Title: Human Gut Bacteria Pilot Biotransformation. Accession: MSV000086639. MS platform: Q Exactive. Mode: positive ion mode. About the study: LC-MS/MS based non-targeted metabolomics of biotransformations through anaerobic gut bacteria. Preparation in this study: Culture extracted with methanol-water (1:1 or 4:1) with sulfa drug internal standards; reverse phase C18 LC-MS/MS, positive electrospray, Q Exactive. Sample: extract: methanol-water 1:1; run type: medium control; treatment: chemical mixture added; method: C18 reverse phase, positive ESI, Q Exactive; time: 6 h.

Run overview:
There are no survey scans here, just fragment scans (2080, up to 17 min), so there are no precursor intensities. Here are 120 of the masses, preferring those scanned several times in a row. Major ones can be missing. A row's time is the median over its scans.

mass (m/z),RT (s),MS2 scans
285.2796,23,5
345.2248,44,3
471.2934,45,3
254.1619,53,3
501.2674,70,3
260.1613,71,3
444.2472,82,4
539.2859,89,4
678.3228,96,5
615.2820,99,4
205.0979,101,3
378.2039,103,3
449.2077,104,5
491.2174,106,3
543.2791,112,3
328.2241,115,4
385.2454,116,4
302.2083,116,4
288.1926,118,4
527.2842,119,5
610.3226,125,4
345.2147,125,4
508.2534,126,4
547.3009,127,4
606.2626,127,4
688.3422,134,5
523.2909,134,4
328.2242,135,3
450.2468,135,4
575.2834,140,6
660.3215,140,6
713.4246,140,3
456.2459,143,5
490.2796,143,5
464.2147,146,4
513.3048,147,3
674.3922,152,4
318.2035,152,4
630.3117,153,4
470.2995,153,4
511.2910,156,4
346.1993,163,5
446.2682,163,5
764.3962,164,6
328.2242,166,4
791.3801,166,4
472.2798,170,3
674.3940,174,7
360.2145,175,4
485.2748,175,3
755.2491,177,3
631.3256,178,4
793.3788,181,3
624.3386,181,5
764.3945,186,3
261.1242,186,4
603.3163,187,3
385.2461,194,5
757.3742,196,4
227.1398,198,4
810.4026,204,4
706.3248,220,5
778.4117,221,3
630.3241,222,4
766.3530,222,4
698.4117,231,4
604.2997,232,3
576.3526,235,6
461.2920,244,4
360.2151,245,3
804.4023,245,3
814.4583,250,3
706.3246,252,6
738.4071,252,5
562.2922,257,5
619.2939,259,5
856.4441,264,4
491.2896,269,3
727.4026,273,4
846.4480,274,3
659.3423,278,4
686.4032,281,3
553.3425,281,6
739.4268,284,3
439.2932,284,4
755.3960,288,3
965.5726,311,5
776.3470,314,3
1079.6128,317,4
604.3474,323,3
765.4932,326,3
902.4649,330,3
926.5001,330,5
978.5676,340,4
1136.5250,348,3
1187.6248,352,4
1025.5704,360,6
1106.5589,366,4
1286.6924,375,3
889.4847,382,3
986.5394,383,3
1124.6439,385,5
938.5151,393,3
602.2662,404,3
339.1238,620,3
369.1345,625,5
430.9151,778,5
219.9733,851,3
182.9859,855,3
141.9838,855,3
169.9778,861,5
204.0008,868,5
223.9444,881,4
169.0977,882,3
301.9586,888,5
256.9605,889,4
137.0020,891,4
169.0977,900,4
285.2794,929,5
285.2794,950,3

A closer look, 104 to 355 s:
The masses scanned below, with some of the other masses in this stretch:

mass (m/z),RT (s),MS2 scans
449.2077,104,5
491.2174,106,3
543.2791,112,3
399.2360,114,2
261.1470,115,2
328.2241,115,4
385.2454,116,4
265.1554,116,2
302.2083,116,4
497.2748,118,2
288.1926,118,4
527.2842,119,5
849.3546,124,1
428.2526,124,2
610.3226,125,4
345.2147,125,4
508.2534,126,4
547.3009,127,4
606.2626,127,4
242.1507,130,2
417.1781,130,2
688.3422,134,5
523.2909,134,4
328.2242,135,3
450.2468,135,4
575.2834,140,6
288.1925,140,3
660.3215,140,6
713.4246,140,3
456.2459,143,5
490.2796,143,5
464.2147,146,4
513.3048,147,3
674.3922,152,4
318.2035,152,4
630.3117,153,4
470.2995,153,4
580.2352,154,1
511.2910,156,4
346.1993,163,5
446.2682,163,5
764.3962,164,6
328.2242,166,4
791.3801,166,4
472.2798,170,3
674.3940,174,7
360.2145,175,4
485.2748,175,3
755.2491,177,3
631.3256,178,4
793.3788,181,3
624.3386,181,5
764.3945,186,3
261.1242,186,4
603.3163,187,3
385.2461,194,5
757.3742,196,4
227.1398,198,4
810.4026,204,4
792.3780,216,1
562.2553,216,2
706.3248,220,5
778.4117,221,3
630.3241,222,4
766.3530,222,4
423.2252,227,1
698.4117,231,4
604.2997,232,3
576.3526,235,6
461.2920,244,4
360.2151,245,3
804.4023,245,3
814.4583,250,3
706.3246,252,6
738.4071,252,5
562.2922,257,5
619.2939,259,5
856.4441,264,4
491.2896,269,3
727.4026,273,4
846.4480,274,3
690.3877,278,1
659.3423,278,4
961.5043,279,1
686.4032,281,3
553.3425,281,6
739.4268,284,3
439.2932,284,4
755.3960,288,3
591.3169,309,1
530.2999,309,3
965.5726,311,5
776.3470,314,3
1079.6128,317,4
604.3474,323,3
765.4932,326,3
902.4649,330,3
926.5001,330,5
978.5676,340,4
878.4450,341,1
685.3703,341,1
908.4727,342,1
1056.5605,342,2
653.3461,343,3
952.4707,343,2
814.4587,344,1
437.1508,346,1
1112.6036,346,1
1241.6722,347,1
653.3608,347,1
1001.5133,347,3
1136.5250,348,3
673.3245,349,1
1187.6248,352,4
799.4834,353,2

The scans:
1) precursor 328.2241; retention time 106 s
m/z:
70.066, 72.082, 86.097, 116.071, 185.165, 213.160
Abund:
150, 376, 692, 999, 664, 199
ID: Likely formula C16H29N3O4 ([M+H]+, ion C16H30N3O4+). Estimated probability 0.99. Class: Carboxylic acids and derivatives.
Annotated peaks:
- 70.066 C4H8N+
- 72.082 C4H10N+
- 86.097 C5H12N+
- 116.071 C5H10NO2+
- 185.165 C10H21N2O+
- 213.160 C11H21N2O2+
Ranked candidates for C16H29N3O4 [M+H]+:
- 0.10 Ile-Val-Pro, CCC(C)C(N)C(=O)NC(C(=O)N1CCCC1C(=O)O)C(C)C
- 0.08 Val-Ile-Pro, CCC(C)C(NC(=O)C(N)C(C)C)C(=O)N1CCCC1C(=O)O
- 0.06 Leu-Val-Pro, CC(C)CC(N)C(=O)NC(C(=O)N1CCCC1C(=O)O)C(C)C
- 0.04 Val-Leu-Pro, CC(C)CC(NC(=O)C(N)C(C)C)C(=O)N1CCCC1C(=O)O
- 0.72 something else

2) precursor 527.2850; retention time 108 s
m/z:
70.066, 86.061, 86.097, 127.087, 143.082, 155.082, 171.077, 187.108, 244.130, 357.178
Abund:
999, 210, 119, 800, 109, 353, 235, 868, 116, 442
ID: Likely formula C23H38N6O8 ([M+H]+, ion C23H39N6O8+). Estimated probability 0.86.
Annotated peaks:
- 70.066 C4H8N+
- 86.061 C4H8NO+
- 86.097 C5H12N+
- 127.087 C6H11N2O+
- 143.082 C6H11N2O2+
- 155.082 C7H11N2O2+
- 171.077 C7H11N2O3+
- 187.108 C8H15N2O3+
- 244.130 C10H18N3O4+
- 357.178 C15H25N4O6+

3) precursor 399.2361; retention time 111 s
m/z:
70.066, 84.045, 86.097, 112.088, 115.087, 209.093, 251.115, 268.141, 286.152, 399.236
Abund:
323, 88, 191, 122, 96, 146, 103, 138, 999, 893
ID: Likely magnesium adduct ion: MgC18H35N2O6+. Estimated probability 0.51.

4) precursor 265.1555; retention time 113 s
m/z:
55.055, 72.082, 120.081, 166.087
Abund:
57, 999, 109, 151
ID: Likely Valylphenylalanine, CC(C)C(N)C(=O)NC(Cc1ccccc1)C(=O)O or a close isomer (C14H20N2O3, [M+H]+). Estimated probability 0.77. Class: Carboxylic acids and derivatives.
Annotated peaks:
- 55.055 C4H7+
- 72.082 C4H10N+
- 120.081 C8H10N+
- 166.087 C9H12NO2+

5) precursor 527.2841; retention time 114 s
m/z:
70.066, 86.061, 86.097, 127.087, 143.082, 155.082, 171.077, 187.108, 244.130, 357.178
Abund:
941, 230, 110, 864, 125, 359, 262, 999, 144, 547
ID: Likely formula C23H38N6O8 ([M+H]+, ion C23H39N6O8+). Estimated probability 0.86.
Annotated peaks:
- 70.066 C4H8N+
- 86.061 C4H8NO+
- 86.097 C5H12N+
- 127.087 C6H11N2O+
- 143.082 C6H11N2O2+
- 155.082 C7H11N2O2+
- 171.077 C7H11N2O3+
- 187.108 C8H15N2O3+
- 244.130 C10H18N3O4+
- 357.178 C15H25N4O6+

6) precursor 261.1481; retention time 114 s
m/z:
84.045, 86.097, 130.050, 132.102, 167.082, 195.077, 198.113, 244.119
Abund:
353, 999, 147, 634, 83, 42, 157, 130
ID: [M+H]+ of C11H20N2O5; a weak lead is gamma-Glutamylleucine, CC(C)CC(NC(=O)CCC(N)C(=O)O)C(=O)O or something close to it. Estimated probability 0.68.
Annotated peaks:
- 84.045 C4H6NO+
- 86.097 C5H12N+
- 130.050 C5H8NO3+
- 132.102 C6H14NO2+
- 167.082 C8H11N2O2+
- 195.077 C9H11N2O3+
- 198.113 C10H16NO3+
- 244.119 C11H18NO5+
Ranked candidates for C11H20N2O5 [M+H]+:
- 0.39 gamma-Glutamylleucine, CC(C)CC(NC(=O)CCC(N)C(=O)O)C(=O)O
- 0.11 gamma-Glu-Ile, CCC(C)C(NC(=O)CCC(N)C(=O)O)C(=O)O
- 0.03 2-[[(4S)-4-amino-4-carboxybutanoyl]amino]hexanoic acid, CCCCC(NC(=O)CCC(N)C(=O)O)C(=O)O
- 0.47 something else

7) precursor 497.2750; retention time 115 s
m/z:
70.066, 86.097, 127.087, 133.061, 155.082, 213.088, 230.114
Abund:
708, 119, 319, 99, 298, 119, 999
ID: [M+H]+ of C22H36N6O7; a weak lead is CCC(C)C(NC(=O)C1CCCN1C(=O)CN)C(=O)N1CCCC1C(=O)NC(CC(N)=O)C(=O)O or something close to it. Estimated probability 0.52.
Annotated peaks:
- 70.066 C4H8N+
- 86.097 C5H12N+
- 127.087 C6H11N2O+
- 133.061 C4H9N2O3+
- 155.082 C7H11N2O2+
- 213.088 C9H13N2O4+
- 230.114 C9H16N3O4+
Ranked candidates for C22H36N6O7 [M+H]+:
- 0.20 CCC(C)C(NC(=O)C1CCCN1C(=O)CN)C(=O)N1CCCC1C(=O)NC(CC(N)=O)C(=O)O
- 0.06 CC(C)CC(NC(=O)C1CCCN1C(=O)CN)C(=O)N1CCCC1C(=O)NC(CC(N)=O)C(=O)O (in silico)
- 0.74 something else

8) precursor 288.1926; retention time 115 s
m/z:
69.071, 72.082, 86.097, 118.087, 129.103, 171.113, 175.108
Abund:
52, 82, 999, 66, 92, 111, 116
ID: [M+H]+ of C13H25N3O4; a weak lead is Ile-Gly-Val, CCC(C)C(N)C(=O)NCC(=O)NC(C(=O)O)C(C)C or something close to it. Estimated probability 0.57. Class: Polypeptides.
Annotated peaks:
- 69.071 C5H9+
- 72.082 C4H10N+
- 86.097 C5H12N+
- 118.087 C5H12NO2+
- 129.103 C6H13N2O+
- 171.113 C8H15N2O2+
- 175.108 C7H15N2O3+

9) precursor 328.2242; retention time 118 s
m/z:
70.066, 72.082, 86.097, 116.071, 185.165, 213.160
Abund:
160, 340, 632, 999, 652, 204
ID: Likely formula C16H29N3O4 ([M+H]+, ion C16H30N3O4+). Estimated probability 0.99.
Annotated peaks:
- 70.066 C4H8N+
- 72.082 C4H10N+
- 86.097 C5H12N+
- 116.071 C5H10NO2+
- 185.165 C10H21N2O+
- 213.160 C11H21N2O2+
Ranked candidates for C16H29N3O4 [M+H]+:
- 0.10 Ile-Val-Pro, CCC(C)C(N)C(=O)NC(C(=O)N1CCCC1C(=O)O)C(C)C
- 0.08 Val-Ile-Pro, CCC(C)C(NC(=O)C(N)C(C)C)C(=O)N1CCCC1C(=O)O
- 0.06 Leu-Val-Pro, CC(C)CC(N)C(=O)NC(C(=O)N1CCCC1C(=O)O)C(C)C
- 0.04 Val-Leu-Pro, CC(C)CC(NC(=O)C(N)C(C)C)C(=O)N1CCCC1C(=O)O
- 0.72 something else

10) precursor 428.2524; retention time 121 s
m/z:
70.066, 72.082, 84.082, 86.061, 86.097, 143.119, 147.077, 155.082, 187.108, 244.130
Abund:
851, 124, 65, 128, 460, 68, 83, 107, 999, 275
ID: Best ion formula, uncertain: C19H34N5O6+. This ion alone may not settle the call. Estimated probability 0.73.
Annotated peaks:
- 70.066 C4H8N+
- 72.082 C4H10N+
- 84.082 C5H10N+
- 86.061 C4H8NO+
- 86.097 C5H12N+
- 143.119 C7H15N2O+
- 147.077 C5H11N2O3+
- 155.082 C7H11N2O2+
- 187.108 C8H15N2O3+
- 244.130 C10H18N3O4+

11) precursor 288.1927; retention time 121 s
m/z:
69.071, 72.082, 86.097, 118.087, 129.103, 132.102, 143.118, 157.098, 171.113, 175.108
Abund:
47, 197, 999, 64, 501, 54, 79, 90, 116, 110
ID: [M+H]+ of C13H25N3O4; a weak lead is Ile-Gly-Val, CCC(C)C(N)C(=O)NCC(=O)NC(C(=O)O)C(C)C or something close to it. Estimated probability 0.57. Class: Polypeptides.
Annotated peaks:
- 69.071 C5H9+
- 72.082 C4H10N+
- 86.097 C5H12N+
- 118.087 C5H12NO2+
- 129.103 C6H13N2O+
- 132.102 C6H14NO2+
- 143.118 C7H15N2O+
- 157.098 C7H13N2O2+
- 171.113 C8H15N2O2+
- 175.108 C7H15N2O3+

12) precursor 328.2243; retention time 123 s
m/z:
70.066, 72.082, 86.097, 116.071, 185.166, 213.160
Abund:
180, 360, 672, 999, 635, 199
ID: Likely formula C16H29N3O4 ([M+H]+, ion C16H30N3O4+). Estimated probability 0.99. Class: Carboxylic acids and derivatives.
Annotated peaks:
- 70.066 C4H8N+
- 72.082 C4H10N+
- 86.097 C5H12N+
- 116.071 C5H10NO2+
- 185.166 C10H21N2O+
- 213.160 C11H21N2O2+
Ranked candidates for C16H29N3O4 [M+H]+:
- 0.10 Ile-Val-Pro, CCC(C)C(N)C(=O)NC(C(=O)N1CCCC1C(=O)O)C(C)C
- 0.08 Val-Ile-Pro, CCC(C)C(NC(=O)C(N)C(C)C)C(=O)N1CCCC1C(=O)O
- 0.06 Leu-Val-Pro, CC(C)CC(N)C(=O)NC(C(=O)N1CCCC1C(=O)O)C(C)C
- 0.04 Val-Leu-Pro, CC(C)CC(NC(=O)C(N)C(C)C)C(=O)N1CCCC1C(=O)O
- 0.72 something else

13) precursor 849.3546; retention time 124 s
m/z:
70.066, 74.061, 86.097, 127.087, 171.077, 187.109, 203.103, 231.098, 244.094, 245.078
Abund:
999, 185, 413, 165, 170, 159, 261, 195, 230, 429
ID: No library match. No confident formula. By mass alone: 171.077 C7H11N2O3+, 127.087 C6H11N2O+, 86.097 C5H12N+, 74.061 C3H8NO+. Possible markers: 86.097 (leucine or isoleucine immonium).

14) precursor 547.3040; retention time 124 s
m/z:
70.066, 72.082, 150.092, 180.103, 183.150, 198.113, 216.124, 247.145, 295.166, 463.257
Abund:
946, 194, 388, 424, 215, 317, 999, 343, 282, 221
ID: Best ion formula, uncertain: C26H47N2O8S+. This spectrum alone may not be enough to confirm it. Estimated probability 0.54.
Annotated peaks:
- 70.066 C4H8N+
- 72.082 C4H10N+
- 150.092 C9H12NO+
- 180.103 C10H14NO2+
- 183.150 C10H19N2O+
- 198.113 C10H16NO3+
- 216.124 C10H18NO4+
- 247.145 C14H19N2O2+
- 295.166 C15H23N2O4+

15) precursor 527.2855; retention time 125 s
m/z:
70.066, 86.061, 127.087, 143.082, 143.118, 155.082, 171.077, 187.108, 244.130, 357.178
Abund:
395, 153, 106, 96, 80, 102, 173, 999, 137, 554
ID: Likely formula C23H38N6O8 ([M+H]+, ion C23H39N6O8+). Estimated probability 0.87.
Annotated peaks:
- 70.066 C4H8N+
- 86.061 C4H8NO+
- 127.087 C6H11N2O+
- 143.082 C6H11N2O2+
- 143.118 C7H15N2O+
- 155.082 C7H11N2O2+
- 171.077 C7H11N2O3+
- 187.108 C8H15N2O3+
- 244.130 C10H18N3O4+
- 357.178 C15H25N4O6+

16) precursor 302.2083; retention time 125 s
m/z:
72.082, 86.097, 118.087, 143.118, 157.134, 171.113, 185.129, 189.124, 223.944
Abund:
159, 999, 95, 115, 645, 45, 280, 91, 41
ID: [M+H]+ of C14H27N3O4; a weak lead is Ala-Ile-Val, CCC(C)C(NC(=O)C(C)N)C(=O)NC(C(=O)O)C(C)C or something close to it. Estimated probability 0.58.
Annotated peaks:
- 72.082 C4H10N+
- 86.097 C5H12N+
- 118.087 C5H12NO2+
- 143.118 C7H15N2O+
- 157.134 C8H17N2O+
- 171.113 C8H15N2O2+
- 185.129 C9H17N2O2+
- 189.124 C8H17N2O3+

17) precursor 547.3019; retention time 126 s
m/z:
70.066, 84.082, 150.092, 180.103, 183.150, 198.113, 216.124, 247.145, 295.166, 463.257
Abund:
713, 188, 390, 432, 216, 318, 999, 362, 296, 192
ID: Best ion formula, uncertain: C24H43N4O10+. Estimated probability 0.74.
Annotated peaks:
- 70.066 C4H8N+
- 84.082 C5H10N+
- 150.092 C9H12NO+
- 180.103 C10H14NO2+
- 183.150 C10H19N2O+
- 198.113 C10H16NO3+
- 216.124 C10H18NO4+
- 247.145 C14H19N2O2+
- 295.166 C15H23N2O4+

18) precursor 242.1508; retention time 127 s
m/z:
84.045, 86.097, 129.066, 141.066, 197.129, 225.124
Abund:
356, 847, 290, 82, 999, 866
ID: [M+H]+ of C11H19N3O3; a weak lead is CC(C)CC1NC(=O)C(CCC(N)=O)NC1=O or something close to it. Estimated probability 0.64. Class: Carboxylic acids and derivatives.
Annotated peaks:
- 84.045 C4H6NO+
- 86.097 C5H12N+
- 129.066 C5H9N2O2+
- 141.066 C6H9N2O2+
- 197.129 C10H17N2O2+
- 225.124 C11H17N2O3+

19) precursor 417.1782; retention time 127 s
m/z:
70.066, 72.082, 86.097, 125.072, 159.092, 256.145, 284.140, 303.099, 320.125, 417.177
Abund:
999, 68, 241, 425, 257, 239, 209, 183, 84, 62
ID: Likely O=C(O)CC(NC(=O)C(Cc1c[nH]c2ccccc12)NC(=O)C1CCCN1)C(=O)O or a close isomer (C20H24N4O6, [M+H]+). Estimated probability 0.72. Class: Peptidomimetics.
Annotated peaks:
- 70.066 C4H8N+
- 72.082 C4H10N+
- 86.097 C5H12N+
- 125.072 C6H9N2O+
- 159.092 C10H11N2+
- 256.145 C15H18N3O+
- 284.140 C16H18N3O2+
- 303.099 C15H15N2O5+
- 320.125 C15H18N3O5+
- 417.177 C20H25N4O6+ precursor

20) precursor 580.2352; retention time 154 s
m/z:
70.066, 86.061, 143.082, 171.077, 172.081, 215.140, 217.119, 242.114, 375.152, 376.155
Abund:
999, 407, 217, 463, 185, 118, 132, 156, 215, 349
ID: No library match. No confident formula. By mass alone: 171.077 C7H11N2O3+, 143.082 C6H11N2O2+, 86.061 C4H8NO+, 70.066 C4H8N+. Possible markers: 70.066 (proline immonium).

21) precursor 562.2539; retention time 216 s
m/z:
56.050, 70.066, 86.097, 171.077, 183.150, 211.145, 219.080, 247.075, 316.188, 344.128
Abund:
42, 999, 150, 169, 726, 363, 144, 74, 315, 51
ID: Likely formula C23H39N5O9S ([M+H]+, ion C23H40N5O9S+). Estimated probability 0.81. Class: Polypeptides.
Annotated peaks:
- 56.050 C3H6N+
- 70.066 C4H8N+
- 86.097 C5H12N+
- 171.077 C7H11N2O3+
- 183.150 C10H19N2O+
- 211.145 C11H19N2O2+
- 247.075 C9H15N2O4S+
- 316.188 C14H26N3O5+
- 344.128 C14H22N3O5S+
Ranked candidates for C23H39N5O9S [M+H]+:
- 0.11 CSCCC(NC(=O)C(N)CC(=O)O)C(=O)N1CCCC1C(=O)NC(CC(C)C)C(=O)NC(CO)C(=O)O (in silico)
- 0.89 something else

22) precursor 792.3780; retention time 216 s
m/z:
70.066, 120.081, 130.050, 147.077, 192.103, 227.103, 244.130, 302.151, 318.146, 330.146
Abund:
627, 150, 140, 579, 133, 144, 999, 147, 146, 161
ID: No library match. No confident formula. By mass alone: 147.077 C5H11N2O3+, 130.050 C5H8NO3+, 120.081 C8H10N+.

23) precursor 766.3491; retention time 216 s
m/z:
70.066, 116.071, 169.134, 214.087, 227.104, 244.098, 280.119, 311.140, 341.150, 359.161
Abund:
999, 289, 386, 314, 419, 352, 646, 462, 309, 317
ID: Best ion formula, uncertain: C35H52N5O14+. Estimated probability 0.81.
Annotated peaks:
- 70.066 C4H8N+
- 116.071 C5H10NO2+
- 169.134 C9H17N2O+
- 214.087 C13H12NO2+
- 227.104 C10H15N2O4+
- 244.098 C14H14NO3+
- 280.119 C14H18NO5+
- 311.140 C18H19N2O3+
- 341.150 C19H21N2O4+
- 359.161 C19H23N2O5+

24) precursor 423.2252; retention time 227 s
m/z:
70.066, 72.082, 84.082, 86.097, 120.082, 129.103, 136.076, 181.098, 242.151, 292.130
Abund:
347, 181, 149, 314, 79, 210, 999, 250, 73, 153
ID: [M+H]+ of C20H30N4O6; a weak lead is Tyr-Gln-Leu, CC(C)CC(NC(=O)C(CCC(N)=O)NC(=O)C(N)Cc1ccc(O)cc1)C(=O)O or something close to it. Estimated probability 0.52. Class: Carboxylic acids and derivatives.
Annotated peaks:
- 70.066 C4H8N+
- 72.082 C4H10N+
- 84.082 C5H10N+
- 86.097 C5H12N+
- 120.082 C8H10N+
- 129.103 C6H13N2O+
- 136.076 C8H10NO+
- 181.098 C9H13N2O2+
- 242.151 C11H20N3O3+
- 292.130 C14H18N3O4+
Ranked candidates for C20H30N4O6 [M+H]+:
- 0.33 Tyr-Gln-Leu, CC(C)CC(NC(=O)C(CCC(N)=O)NC(=O)C(N)Cc1ccc(O)cc1)C(=O)O
- 0.11 Tyr-Gln-Ile, CCC(C)C(NC(=O)C(CCC(N)=O)NC(=O)C(N)Cc1ccc(O)cc1)C(=O)O
- 0.56 something else

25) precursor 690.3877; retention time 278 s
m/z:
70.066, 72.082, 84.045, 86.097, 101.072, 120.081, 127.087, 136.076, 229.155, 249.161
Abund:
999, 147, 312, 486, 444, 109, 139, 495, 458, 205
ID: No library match. No confident formula. By mass alone: 136.076 C8H10NO+, 127.087 C6H11N2O+, 120.081 C8H10N+, 101.072 C4H9N2O+, 86.097 C5H12N+, 84.045 C4H6NO+. Possible markers: 136.076 (tyrosine immonium), 86.097 (leucine or isoleucine immonium), 84.045 (glutamate or glutamine fragment).

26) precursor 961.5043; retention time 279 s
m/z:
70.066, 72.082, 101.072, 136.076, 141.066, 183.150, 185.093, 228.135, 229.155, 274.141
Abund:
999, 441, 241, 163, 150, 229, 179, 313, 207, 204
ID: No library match. No confident formula. By mass alone: 141.066 C6H9N2O2+, 136.076 C8H10NO+, 101.072 C4H9N2O+, 72.082 C4H10N+, 70.066 C4H8N+. Possible markers: 136.076 (tyrosine immonium), 70.066 (proline immonium).

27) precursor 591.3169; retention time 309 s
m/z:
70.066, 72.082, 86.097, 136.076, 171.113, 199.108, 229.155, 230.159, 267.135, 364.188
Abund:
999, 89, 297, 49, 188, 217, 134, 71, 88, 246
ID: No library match. No confident formula. By mass alone: 171.113 C8H15N2O2+, 86.097 C5H12N+. Possible markers: 86.097 (leucine or isoleucine immonium).

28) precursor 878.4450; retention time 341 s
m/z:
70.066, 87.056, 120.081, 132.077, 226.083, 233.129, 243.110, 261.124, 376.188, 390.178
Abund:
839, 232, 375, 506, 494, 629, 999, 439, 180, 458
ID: Likely formula C43H59N9O11 ([M+H]+, ion C43H60N9O11+). Estimated probability 0.80.
Annotated peaks:
- 70.066 C4H8N+
- 87.056 C3H7N2O+
- 120.081 C8H10N+
- 132.077 C4H10N3O2+
- 226.083 C9H12N3O4+
- 233.129 C13H17N2O2+
- 243.110 C9H15N4O4+
- 261.124 C14H17N2O3+
- 376.188 C19H26N3O5+

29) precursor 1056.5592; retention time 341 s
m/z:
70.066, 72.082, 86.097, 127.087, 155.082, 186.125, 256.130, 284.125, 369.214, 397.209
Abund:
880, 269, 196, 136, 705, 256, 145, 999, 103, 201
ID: Best ion formula, uncertain: C46H78N11O17+. Estimated probability 0.60.
Annotated peaks:
- 70.066 C4H8N+
- 72.082 C4H10N+
- 86.097 C5H12N+
- 127.087 C6H11N2O+
- 155.082 C7H11N2O2+
- 186.125 C8H16N3O2+
- 256.130 C11H18N3O4+
- 284.125 C12H18N3O5+

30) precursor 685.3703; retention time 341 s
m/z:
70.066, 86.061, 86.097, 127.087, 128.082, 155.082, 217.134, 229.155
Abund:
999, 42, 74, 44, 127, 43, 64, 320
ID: Best ion formula, uncertain: C33H49N8O8+. Estimated probability 0.62.
Annotated peaks:
- 70.066 C4H8N+
- 86.061 C4H8NO+
- 86.097 C5H12N+
- 127.087 C6H11N2O+
- 128.082 C5H10N3O+
- 155.082 C7H11N2O2+
- 217.134 C13H17N2O+
- 229.155 C11H21N2O3+

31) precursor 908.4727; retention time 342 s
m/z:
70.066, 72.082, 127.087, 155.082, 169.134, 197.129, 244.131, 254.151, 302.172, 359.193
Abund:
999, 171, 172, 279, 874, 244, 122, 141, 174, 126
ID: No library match. No confident formula. By mass alone: 169.134 C9H17N2O+, 127.087 C6H11N2O+, 70.066 C4H8N+. Possible markers: 70.066 (proline immonium).

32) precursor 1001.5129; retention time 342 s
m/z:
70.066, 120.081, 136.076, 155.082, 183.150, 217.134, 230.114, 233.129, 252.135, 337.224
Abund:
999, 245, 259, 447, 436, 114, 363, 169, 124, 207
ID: [M+H]+ of C50H68N10O12; a weak lead is CCC(C)C(NC(=O)C1CCCN1C(=O)CNC(=O)C1CCCN1C(=O)C(Cc1ccccc1)NC(=O)C1CCCN1C(=O)C(N)Cc1ccc(O)cc1)C(=O)N1CCCC1C(=O)NC(CC(N)=O)C(=O)O or something close to it. Estimated probability 0.51.
Annotated peaks:
- 70.066 C4H8N+
- 120.081 C8H10N+
- 136.076 C8H10NO+
- 155.082 C7H11N2O2+
- 183.150 C10H19N2O+
- 217.134 C13H17N2O+
- 230.114 C9H16N3O4+
- 233.129 C13H17N2O2+
- 252.135 C12H18N3O3+
Ranked candidates for C50H68N10O12 [M+H]+:
- 0.41 CCC(C)C(NC(=O)C1CCCN1C(=O)CNC(=O)C1CCCN1C(=O)C(Cc1ccccc1)NC(=O)C1CCCN1C(=O)C(N)Cc1ccc(O)cc1)C(=O)N1CCCC1C(=O)NC(CC(N)=O)C(=O)O
- 0.59 something else

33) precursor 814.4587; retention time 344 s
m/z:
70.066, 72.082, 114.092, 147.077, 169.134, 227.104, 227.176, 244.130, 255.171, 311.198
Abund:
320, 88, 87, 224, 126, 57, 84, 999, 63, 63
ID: Best ion formula, uncertain: C37H64N7O13+. Estimated probability 0.80.
Annotated peaks:
- 70.066 C4H8N+
- 72.082 C4H10N+
- 114.092 C6H12NO+
- 147.077 C5H11N2O3+
- 169.134 C9H17N2O+
- 227.104 C10H15N2O4+
- 227.176 C12H23N2O2+
- 244.130 C10H18N3O4+
- 255.171 C13H23N2O3+
- 311.198 C16H27N2O4+

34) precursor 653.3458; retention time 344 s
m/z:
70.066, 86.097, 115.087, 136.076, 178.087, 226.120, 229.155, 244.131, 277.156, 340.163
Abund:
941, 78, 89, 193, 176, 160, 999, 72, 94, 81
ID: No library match. No confident formula. By mass alone: 136.076 C8H10NO+, 115.087 C5H11N2O+, 86.097 C5H12N+. Possible markers: 136.076 (tyrosine immonium).

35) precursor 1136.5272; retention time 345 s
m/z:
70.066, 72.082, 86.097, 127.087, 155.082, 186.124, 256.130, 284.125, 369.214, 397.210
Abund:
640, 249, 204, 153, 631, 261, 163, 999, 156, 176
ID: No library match. No confident formula. By mass alone: 155.082 C7H11N2O2+, 127.087 C6H11N2O+, 86.097 C5H12N+, 72.082 C4H10N+, 70.066 C4H8N+. Possible markers: 86.097 (leucine or isoleucine immonium), 70.066 (proline immonium).

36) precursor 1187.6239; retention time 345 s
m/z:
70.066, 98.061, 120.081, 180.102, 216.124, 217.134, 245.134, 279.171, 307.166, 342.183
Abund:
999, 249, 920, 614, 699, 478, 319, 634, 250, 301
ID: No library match. No confident formula. By mass alone: 120.081 C8H10N+, 98.061 C5H8NO+. Possible markers: 120.081 (phenylalanine immonium).

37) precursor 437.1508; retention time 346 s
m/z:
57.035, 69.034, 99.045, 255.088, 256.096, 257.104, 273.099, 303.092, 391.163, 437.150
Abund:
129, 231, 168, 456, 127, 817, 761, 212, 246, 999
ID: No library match. Formula candidates: C19H25N4O6S+, score 0.39. By mass alone: 99.045 C5H7O2+.

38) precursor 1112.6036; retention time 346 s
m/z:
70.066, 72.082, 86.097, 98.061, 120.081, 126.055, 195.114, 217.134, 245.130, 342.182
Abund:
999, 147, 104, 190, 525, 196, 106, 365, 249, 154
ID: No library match. No confident formula. By mass alone: 126.055 C6H8NO2+, 120.081 C8H10N+, 98.061 C5H8NO+, 72.082 C4H10N+, 70.066 C4H8N+. Possible markers: 120.081 (phenylalanine immonium), 70.066 (proline immonium).

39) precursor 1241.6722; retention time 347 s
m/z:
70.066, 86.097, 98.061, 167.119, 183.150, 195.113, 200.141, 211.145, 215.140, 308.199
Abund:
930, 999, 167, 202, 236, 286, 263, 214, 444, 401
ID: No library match. No confident formula. By mass alone: 167.119 C9H15N2O+, 98.061 C5H8NO+, 86.097 C5H12N+. Possible markers: 86.097 (leucine or isoleucine immonium).

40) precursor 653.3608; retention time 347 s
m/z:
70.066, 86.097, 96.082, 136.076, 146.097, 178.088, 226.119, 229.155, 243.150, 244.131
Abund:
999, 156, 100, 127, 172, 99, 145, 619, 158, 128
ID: Best ion formula, uncertain: C29H49N8O9+. This spectrum alone may not be enough to confirm it. Estimated probability 0.61.
Annotated peaks:
- 70.066 C4H8N+
- 86.097 C5H12N+
- 96.082 C6H10N+
- 136.076 C8H10NO+
- 146.097 C10H12N+
- 178.088 C10H12NO2+
- 226.119 C10H16N3O3+
- 229.155 C11H21N2O3+
- 243.150 C15H19N2O+

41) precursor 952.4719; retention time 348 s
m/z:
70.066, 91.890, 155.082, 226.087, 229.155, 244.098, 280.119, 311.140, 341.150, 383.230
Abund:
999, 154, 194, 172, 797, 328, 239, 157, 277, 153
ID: Likely formula C47H65N7O14 ([M+H]+, ion C47H66N7O14+). Estimated probability 0.71.
Annotated peaks:
- 70.066 C4H8N+
- 155.082 C7H11N2O2+
- 226.087 C14H12NO2+
- 229.155 C11H21N2O3+
- 244.098 C14H14NO3+
- 280.119 C14H18NO5+
- 311.140 C18H19N2O3+
- 341.150 C19H21N2O4+

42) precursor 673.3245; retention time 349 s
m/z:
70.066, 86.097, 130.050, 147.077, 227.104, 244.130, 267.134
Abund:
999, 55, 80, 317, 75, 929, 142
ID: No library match. No confident formula. By mass alone: 147.077 C5H11N2O3+, 130.050 C5H8NO3+, 86.097 C5H12N+.

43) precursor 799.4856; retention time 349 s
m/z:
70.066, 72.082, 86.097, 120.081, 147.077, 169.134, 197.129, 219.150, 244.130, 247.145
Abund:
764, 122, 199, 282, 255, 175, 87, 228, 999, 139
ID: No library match. No confident formula. By mass alone: 169.134 C9H17N2O+, 147.077 C5H11N2O3+, 120.081 C8H10N+, 86.097 C5H12N+, 70.066 C4H8N+. Possible markers: 120.081 (phenylalanine immonium), 86.097 (leucine or isoleucine immonium), 70.066 (proline immonium).

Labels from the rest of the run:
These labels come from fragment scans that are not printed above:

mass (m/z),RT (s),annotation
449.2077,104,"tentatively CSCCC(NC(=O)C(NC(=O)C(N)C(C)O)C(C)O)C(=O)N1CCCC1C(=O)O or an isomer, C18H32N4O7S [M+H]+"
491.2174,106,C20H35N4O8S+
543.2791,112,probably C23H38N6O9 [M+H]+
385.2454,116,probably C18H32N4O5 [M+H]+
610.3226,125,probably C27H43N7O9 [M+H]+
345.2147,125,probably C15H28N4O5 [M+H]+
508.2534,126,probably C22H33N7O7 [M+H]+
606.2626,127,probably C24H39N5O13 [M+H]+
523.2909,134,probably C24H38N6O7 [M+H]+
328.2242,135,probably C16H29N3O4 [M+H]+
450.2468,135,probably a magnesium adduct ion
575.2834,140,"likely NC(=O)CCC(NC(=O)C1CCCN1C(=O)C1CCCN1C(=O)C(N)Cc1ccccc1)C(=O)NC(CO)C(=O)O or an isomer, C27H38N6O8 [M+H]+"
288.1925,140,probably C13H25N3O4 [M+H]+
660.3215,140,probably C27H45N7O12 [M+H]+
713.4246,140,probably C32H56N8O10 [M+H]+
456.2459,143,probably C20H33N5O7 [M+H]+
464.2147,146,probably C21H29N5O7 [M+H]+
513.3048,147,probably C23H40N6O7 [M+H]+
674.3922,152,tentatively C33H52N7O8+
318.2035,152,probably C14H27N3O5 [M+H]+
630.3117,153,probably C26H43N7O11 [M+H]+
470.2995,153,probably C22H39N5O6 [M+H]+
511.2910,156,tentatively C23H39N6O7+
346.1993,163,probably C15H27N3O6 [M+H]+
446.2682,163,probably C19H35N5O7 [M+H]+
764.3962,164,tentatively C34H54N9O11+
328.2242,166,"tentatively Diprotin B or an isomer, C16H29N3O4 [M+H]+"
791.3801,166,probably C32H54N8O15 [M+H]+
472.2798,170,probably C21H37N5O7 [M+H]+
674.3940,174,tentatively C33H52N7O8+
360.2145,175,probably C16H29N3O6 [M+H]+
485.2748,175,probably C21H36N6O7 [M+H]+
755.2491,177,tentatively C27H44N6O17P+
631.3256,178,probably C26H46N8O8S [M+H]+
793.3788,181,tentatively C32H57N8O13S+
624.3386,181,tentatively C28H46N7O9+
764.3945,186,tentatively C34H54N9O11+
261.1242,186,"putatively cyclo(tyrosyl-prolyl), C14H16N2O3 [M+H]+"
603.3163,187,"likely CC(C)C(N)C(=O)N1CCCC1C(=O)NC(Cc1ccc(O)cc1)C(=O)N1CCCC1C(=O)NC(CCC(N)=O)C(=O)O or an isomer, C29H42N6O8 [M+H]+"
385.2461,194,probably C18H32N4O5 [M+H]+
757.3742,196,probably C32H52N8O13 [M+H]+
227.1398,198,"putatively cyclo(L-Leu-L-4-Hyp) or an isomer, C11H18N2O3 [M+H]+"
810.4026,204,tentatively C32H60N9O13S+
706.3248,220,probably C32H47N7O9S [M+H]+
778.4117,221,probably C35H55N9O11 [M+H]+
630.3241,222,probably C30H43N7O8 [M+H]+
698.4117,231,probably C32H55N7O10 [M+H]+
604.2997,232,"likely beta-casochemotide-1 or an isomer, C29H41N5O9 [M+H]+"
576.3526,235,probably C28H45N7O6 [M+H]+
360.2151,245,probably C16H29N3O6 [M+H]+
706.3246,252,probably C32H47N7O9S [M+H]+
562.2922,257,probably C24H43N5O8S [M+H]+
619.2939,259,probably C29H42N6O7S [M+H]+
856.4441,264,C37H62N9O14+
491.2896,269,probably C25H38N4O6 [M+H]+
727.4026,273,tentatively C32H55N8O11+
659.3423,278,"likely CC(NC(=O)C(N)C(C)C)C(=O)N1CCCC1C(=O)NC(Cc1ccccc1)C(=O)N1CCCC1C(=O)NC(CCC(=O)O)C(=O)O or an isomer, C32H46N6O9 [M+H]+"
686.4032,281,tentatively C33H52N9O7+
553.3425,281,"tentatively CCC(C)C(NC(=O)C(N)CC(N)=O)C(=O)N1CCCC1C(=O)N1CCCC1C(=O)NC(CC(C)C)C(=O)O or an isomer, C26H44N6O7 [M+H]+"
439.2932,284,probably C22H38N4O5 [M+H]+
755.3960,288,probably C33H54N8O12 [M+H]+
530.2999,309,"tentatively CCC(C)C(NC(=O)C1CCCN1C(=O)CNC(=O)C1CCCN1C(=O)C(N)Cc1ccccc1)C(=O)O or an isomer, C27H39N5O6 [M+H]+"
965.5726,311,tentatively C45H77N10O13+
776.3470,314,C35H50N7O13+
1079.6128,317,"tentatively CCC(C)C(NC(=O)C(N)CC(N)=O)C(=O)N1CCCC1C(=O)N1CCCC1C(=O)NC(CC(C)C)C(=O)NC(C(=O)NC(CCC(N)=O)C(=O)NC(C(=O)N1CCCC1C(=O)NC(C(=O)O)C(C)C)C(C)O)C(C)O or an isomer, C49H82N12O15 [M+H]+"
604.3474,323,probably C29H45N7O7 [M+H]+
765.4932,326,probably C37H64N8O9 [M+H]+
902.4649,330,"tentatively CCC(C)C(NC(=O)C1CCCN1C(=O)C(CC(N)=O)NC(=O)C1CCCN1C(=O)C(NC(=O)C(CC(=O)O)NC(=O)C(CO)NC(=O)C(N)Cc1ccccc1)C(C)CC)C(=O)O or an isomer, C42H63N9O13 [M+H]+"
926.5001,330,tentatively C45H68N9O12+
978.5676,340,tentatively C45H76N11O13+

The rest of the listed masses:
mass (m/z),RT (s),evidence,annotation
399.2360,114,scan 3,probably a magnesium adduct ion
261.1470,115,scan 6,"tentatively gamma-Glutamylleucine or an isomer, C11H20N2O5 [M+H]+"
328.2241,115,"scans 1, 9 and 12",probably C16H29N3O4 [M+H]+
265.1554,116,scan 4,"likely Valylphenylalanine or an isomer, C14H20N2O3 [M+H]+"
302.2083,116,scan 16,"tentatively Ala-Ile-Val or an isomer, C14H27N3O4 [M+H]+"
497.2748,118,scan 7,"tentatively CCC(C)C(NC(=O)C1CCCN1C(=O)CN)C(=O)N1CCCC1C(=O)NC(CC(N)=O)C(=O)O or an isomer, C22H36N6O7 [M+H]+"
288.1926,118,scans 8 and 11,"tentatively Ile-Gly-Val or an isomer, C13H25N3O4 [M+H]+"
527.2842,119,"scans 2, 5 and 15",probably C23H38N6O8 [M+H]+
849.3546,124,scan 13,unknown
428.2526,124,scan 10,tentatively C19H34N5O6+
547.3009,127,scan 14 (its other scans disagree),tentatively C26H47N2O8S+
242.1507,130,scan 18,"tentatively CC(C)CC1NC(=O)C(CCC(N)=O)NC1=O or an isomer, C11H19N3O3 [M+H]+"
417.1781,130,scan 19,"likely O=C(O)CC(NC(=O)C(Cc1c[nH]c2ccccc12)NC(=O)C1CCCN1)C(=O)O or an isomer, C20H24N4O6 [M+H]+"
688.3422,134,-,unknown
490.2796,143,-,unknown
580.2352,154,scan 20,unknown
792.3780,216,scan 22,unknown
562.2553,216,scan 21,probably C23H39N5O9S [M+H]+
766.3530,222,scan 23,tentatively C35H52N5O14+
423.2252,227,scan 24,"tentatively Tyr-Gln-Leu or an isomer, C20H30N4O6 [M+H]+"
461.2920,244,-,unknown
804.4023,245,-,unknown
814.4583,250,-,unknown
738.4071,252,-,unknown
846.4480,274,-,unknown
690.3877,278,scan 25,unknown
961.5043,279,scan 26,unknown
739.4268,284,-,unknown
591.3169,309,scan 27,unknown
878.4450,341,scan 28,probably C43H59N9O11 [M+H]+
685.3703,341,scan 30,tentatively C33H49N8O8+
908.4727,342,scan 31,unknown
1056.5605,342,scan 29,tentatively C46H78N11O17+
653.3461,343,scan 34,unknown
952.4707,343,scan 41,probably C47H65N7O14 [M+H]+
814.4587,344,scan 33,tentatively C37H64N7O13+
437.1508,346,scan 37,unknown
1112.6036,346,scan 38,unknown
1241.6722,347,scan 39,unknown
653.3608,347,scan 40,tentatively C29H49N8O9+
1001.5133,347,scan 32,"tentatively CCC(C)C(NC(=O)C1CCCN1C(=O)CNC(=O)C1CCCN1C(=O)C(Cc1ccccc1)NC(=O)C1CCCN1C(=O)C(N)Cc1ccc(O)cc1)C(=O)N1CCCC1C(=O)NC(CC(N)=O)C(=O)O or an isomer, C50H68N10O12 [M+H]+"
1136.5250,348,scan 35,unknown
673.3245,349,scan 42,unknown
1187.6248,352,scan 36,unknown
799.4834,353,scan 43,unknown